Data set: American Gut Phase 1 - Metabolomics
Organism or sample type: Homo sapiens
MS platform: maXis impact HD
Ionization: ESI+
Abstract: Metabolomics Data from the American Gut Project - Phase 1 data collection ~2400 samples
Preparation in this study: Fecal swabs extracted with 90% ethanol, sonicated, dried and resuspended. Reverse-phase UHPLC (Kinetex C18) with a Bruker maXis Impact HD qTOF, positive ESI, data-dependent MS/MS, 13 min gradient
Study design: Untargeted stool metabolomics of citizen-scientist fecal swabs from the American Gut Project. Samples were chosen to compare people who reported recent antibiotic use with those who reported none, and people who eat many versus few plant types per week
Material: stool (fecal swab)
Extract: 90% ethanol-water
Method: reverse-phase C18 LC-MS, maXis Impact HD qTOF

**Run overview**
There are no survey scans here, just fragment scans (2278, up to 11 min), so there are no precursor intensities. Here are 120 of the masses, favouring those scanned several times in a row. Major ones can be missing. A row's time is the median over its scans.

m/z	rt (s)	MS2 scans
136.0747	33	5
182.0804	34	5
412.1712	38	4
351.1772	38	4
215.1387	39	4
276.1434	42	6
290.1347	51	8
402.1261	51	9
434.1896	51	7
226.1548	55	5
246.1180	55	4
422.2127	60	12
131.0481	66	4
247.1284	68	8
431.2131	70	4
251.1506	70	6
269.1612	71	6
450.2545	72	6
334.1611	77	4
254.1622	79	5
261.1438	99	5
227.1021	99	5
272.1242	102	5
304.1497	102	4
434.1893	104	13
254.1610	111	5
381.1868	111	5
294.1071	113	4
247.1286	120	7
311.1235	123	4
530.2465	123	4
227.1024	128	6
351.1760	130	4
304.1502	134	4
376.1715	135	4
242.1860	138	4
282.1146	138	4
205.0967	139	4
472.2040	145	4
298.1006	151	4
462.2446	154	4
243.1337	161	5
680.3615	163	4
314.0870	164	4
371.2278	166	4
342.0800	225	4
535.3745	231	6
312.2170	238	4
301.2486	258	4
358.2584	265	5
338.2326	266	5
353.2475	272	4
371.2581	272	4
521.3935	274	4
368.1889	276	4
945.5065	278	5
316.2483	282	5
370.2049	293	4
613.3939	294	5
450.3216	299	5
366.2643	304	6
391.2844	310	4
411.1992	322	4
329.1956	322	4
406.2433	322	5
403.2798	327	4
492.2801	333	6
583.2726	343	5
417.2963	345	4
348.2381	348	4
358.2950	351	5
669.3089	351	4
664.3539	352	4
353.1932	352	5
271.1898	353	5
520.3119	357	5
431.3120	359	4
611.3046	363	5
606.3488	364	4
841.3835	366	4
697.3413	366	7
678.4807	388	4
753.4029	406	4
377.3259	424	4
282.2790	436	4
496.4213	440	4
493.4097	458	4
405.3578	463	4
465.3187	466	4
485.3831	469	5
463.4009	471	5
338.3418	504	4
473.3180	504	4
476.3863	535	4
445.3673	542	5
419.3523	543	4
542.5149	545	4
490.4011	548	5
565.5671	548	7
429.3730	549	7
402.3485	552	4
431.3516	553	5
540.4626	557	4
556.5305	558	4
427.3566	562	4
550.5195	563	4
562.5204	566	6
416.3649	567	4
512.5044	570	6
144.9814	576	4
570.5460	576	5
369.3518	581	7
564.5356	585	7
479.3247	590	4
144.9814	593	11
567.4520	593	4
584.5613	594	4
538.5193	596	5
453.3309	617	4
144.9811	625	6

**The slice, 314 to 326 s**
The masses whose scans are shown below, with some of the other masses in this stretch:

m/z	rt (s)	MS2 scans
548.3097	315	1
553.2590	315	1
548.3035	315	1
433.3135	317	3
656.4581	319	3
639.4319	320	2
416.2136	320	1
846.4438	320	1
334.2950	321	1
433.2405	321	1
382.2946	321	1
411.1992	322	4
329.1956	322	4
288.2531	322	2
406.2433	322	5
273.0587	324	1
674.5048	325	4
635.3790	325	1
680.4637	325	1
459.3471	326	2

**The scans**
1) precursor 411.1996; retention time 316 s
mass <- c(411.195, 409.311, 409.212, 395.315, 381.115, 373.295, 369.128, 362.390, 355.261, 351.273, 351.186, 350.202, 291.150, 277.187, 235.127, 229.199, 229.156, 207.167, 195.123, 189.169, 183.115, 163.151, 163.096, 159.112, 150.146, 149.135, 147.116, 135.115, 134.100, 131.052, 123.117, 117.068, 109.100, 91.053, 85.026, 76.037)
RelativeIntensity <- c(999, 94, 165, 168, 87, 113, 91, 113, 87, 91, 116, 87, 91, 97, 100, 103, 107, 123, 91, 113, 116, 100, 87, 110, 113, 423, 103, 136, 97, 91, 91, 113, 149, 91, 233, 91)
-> Ion formula probably C19H32NaO8+. A better scan would help confirm this.

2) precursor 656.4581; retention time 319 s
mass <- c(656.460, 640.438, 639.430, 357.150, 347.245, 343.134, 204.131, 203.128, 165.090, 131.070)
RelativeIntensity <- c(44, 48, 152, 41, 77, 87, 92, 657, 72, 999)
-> Neutral losses: NH3 to 639.430. Small ions: 131.070 C6H11O3+.

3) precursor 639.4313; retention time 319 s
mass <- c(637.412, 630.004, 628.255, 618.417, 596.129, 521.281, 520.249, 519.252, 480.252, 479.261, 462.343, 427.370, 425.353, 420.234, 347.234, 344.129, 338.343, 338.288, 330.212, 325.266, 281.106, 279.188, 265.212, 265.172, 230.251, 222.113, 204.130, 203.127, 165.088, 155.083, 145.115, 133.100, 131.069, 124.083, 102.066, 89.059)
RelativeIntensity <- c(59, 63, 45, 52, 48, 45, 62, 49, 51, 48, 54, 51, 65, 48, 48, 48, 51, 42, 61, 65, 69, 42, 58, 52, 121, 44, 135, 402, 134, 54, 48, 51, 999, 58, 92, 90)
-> Small ions: 102.066 C3H8N3O+, 89.059 C4H9O2+.

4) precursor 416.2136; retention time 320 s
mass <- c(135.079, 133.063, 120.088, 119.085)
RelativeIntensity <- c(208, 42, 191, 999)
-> Ion formula probably C17H30N5O7+. The call may need more than this one scan.
Peak formulas, by exact mass:
- 119.085 C9H11+
- 135.079 C9H11O+

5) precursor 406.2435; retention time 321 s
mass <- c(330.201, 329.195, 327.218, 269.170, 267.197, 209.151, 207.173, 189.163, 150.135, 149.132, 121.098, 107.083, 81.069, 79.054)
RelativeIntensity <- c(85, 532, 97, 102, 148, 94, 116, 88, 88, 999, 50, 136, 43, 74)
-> Ion C19H36NO8+, likely [M+NH4]+ of C19H32O8; structure open. Class: Carboxylic acids and derivatives.
Peak formulas, by exact mass:
- 79.054 C6H7+
- 81.069 C6H9+
- 149.132 C11H17+
- 189.163 C14H21+
- 207.173 C14H23O+ (C5H13NO7 lost)
- 329.195 C17H29O6+ (C2H7NO2 lost)

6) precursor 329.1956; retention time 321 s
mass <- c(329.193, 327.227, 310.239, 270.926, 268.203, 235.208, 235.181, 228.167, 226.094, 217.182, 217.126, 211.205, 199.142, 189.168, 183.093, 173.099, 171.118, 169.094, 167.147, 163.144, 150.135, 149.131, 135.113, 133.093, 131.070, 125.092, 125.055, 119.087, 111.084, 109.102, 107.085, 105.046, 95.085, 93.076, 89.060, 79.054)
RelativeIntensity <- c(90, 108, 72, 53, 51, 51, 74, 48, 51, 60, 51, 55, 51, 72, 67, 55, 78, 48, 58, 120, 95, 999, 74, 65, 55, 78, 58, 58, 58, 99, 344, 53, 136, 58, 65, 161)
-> Ion C17H29O6+, likely [M+H]+ of C17H28O6; structure open. A better scan would help confirm this.
Peak formulas, by exact mass:
- 79.054 C6H7+
- 89.060 C4H9O2+
- 95.085 C7H11+
- 107.085 C8H11+
- 131.070 C6H11O3+ (C11H18O3 lost)
- 149.131 C11H17+ (C6H12O6 lost)
- 211.205 C14H27O+ (C3H2O5 lost)
- 329.193 C17H29O6+ precursor

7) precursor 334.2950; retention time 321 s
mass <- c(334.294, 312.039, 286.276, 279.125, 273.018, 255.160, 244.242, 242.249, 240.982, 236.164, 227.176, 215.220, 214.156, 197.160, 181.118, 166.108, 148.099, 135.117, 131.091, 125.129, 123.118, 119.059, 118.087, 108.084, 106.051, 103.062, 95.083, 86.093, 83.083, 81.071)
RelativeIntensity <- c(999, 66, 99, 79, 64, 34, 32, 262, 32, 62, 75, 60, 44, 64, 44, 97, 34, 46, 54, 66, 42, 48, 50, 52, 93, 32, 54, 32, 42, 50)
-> Composition C18H40NO4+; not identified further. A better scan would help confirm this.

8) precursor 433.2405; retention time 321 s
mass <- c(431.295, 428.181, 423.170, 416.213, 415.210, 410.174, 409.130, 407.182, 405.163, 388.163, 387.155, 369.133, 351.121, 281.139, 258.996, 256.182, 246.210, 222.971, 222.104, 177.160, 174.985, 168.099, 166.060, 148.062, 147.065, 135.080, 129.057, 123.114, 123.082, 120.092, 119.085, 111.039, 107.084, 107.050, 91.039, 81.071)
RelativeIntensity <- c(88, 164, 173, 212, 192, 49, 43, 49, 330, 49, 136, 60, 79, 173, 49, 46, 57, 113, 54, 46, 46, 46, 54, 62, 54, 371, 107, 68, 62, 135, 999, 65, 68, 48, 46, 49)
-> Neutral losses: NH3 to 416.213. Small ions: 135.080 C9H11O+, 119.085 C9H11+.

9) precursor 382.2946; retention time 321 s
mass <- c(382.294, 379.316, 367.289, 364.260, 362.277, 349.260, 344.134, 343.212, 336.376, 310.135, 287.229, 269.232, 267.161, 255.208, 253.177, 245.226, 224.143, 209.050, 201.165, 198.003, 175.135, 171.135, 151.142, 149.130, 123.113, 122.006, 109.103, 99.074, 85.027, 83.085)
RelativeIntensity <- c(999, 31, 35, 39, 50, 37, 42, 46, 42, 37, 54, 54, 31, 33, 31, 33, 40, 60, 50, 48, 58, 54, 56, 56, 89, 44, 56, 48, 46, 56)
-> Ion formula probably C22H40NO4+.

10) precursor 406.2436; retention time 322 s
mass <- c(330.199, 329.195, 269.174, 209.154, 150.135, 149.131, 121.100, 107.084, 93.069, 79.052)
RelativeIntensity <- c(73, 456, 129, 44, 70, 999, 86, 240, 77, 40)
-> Ion C19H36NO8+, likely [M+NH4]+ of C19H32O8; structure open. Class: Carboxylic acids and derivatives.
Peak formulas, by exact mass:
- 93.069 C7H9+
- 121.100 C9H13+
- 149.131 C11H17+
- 269.174 C15H25O4+ (C4H11NO4 lost)
- 329.195 C17H29O6+ (C2H7NO2 lost)

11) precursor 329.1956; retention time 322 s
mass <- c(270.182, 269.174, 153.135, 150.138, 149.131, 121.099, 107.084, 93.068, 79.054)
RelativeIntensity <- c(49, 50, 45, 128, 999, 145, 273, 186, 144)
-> Ion C17H29O6+, likely [M+H]+ of C17H28O6; structure open. A better scan would help confirm this.
Peak formulas, by exact mass:
- 79.054 C6H7+
- 93.068 C7H9+
- 107.084 C8H11+
- 149.131 C11H17+ (C6H12O6 lost)
- 269.174 C15H25O4+ (C2H4O2 lost)

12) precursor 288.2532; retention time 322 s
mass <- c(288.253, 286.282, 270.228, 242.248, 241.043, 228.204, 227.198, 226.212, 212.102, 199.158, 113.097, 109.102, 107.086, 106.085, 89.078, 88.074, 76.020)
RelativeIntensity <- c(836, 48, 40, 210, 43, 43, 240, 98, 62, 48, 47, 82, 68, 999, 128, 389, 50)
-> [M+H]+ of C16H33NO3; probably Lauryl diethanolamide, CCCCCCCCCCCC(=O)N(CCO)CCO or a near isomer. Class: Fatty Acyls. A better scan would help confirm this.
Ranked candidates for C16H33NO3 [M+H]+:
- 35% Lauryl diethanolamide, CCCCCCCCCCCC(=O)N(CCO)CCO
- 65% something else
Peak formulas, by exact mass:
- 88.074 C4H10NO+
- 106.085 C4H12NO2+ (C12H22O lost)
- 242.248 C15H32NO+ (CH2O2 lost)
- 288.253 C16H34NO3+ precursor

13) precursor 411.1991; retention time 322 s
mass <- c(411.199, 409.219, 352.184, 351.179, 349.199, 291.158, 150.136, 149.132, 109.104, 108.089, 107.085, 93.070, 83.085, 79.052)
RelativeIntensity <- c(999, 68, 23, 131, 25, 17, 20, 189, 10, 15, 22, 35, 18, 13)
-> Elutes with scan 5, and the two masses fit one molecule, C19H32O8, as [M+NH4]+ there and [M+Na]+ here. That would make the ion C19H32NaO8+.
Peak formulas, by exact mass:
- 83.085 C6H11+
- 93.070 C7H9+
- 107.085 C8H11+
- 149.132 C11H17+
- 291.158 C17H23O4+
- 351.179 C19H27O6+
- 411.199 C19H32NaO8+ precursor

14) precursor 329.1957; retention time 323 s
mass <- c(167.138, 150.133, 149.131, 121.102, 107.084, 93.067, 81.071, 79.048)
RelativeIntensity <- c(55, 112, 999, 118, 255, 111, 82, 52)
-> Ion C17H29O6+, likely [M+H]+ of C17H28O6; structure open. A better scan would help confirm this.
Peak formulas, by exact mass:
- 149.131 C11H17+ (C6H12O6 lost)

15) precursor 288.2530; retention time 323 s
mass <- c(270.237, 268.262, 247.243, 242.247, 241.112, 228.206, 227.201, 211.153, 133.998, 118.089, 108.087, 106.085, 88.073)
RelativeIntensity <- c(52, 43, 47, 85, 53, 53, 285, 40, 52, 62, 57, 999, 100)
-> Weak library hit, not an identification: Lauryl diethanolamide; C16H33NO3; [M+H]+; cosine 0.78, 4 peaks. Formula candidates: C16H34NO3+ 0.76. The first would be C16H33NO3 as [M+H]+. If C16H34NO3+: fragment formulas: 242.247 C15H32NO+, 227.201 C14H27O2+, 106.085 C4H12NO2+.

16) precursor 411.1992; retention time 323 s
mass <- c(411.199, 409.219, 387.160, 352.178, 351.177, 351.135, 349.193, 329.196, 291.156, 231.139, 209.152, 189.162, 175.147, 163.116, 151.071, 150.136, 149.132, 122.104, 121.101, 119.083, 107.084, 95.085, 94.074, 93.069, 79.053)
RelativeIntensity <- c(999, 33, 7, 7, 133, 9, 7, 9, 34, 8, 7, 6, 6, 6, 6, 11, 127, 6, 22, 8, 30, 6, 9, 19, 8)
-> Comes out with scan 5, and the two masses fit one molecule, C19H32O8, as [M+NH4]+ there and [M+Na]+ here. The ion is then C19H32NaO8+.
Peak formulas, by exact mass:
- 79.053 C6H7+
- 93.069 C7H9+
- 95.085 C7H11+
- 107.084 C8H11+
- 121.101 C9H13+
- 149.132 C11H17+
- 151.071 C7H12NaO2+
- 175.147 C13H19+
- 189.162 C14H21+
- 209.152 C13H21O2+
- 411.199 C19H32NaO8+ precursor

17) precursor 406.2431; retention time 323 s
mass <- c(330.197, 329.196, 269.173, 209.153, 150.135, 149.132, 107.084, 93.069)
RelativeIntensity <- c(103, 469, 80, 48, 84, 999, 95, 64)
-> Ion C19H36NO8+, likely [M+NH4]+ of C19H32O8; structure open. Class: Carboxylic acids and derivatives.
Peak formulas, by exact mass:
- 93.069 C7H9+
- 107.084 C8H11+
- 149.132 C11H17+
- 209.153 C13H21O2+ (C6H15NO6 lost)
- 269.173 C15H25O4+ (C4H11NO4 lost)

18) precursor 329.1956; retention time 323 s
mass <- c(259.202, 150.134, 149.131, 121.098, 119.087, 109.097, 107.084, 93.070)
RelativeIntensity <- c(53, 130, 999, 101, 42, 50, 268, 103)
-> Ion C17H29O6+, likely [M+H]+ of C17H28O6; structure open. A better scan would help confirm this.
Peak formulas, by exact mass:
- 93.070 C7H9+
- 107.084 C8H11+
- 149.131 C11H17+ (C6H12O6 lost)

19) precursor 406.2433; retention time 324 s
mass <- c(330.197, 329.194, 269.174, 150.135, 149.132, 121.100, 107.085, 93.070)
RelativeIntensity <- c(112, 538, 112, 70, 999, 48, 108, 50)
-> Ion C19H36NO8+, likely [M+NH4]+ of C19H32O8; structure open.
Peak formulas, by exact mass:
- 93.070 C7H9+
- 107.085 C8H11+
- 121.100 C9H13+
- 149.132 C11H17+
- 269.174 C15H25O4+ (C4H11NO4 lost)
- 329.194 C17H29O6+ (C2H7NO2 lost)

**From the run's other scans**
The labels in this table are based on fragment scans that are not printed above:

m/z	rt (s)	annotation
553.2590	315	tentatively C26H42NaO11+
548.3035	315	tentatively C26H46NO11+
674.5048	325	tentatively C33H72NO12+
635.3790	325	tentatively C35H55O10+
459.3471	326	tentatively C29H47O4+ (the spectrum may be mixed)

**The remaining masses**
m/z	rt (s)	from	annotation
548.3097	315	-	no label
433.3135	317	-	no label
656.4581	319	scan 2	no label
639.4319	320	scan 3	no label
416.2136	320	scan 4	tentatively C17H30N5O7+
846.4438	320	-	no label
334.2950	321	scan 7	probably C18H40NO4+
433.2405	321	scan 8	no label
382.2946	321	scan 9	tentatively C22H40NO4+
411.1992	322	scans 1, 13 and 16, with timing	probably [M+Na]+ of the molecule that gives 406.2433 (C19H32O8)
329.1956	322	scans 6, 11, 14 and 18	probably C17H28O6 [M+H]+
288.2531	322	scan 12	likely Lauryl diethanolamide or an isomer, C16H33NO3 [M+H]+, usually a lab contaminant
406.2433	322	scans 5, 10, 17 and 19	probably C19H32O8 [M+NH4]+
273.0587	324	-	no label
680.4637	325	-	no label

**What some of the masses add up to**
- At 322 s, 2 masses probably come from one molecule, C19H32O8: 406.2433 [M+NH4]+ and 411.1992 [M+Na]+.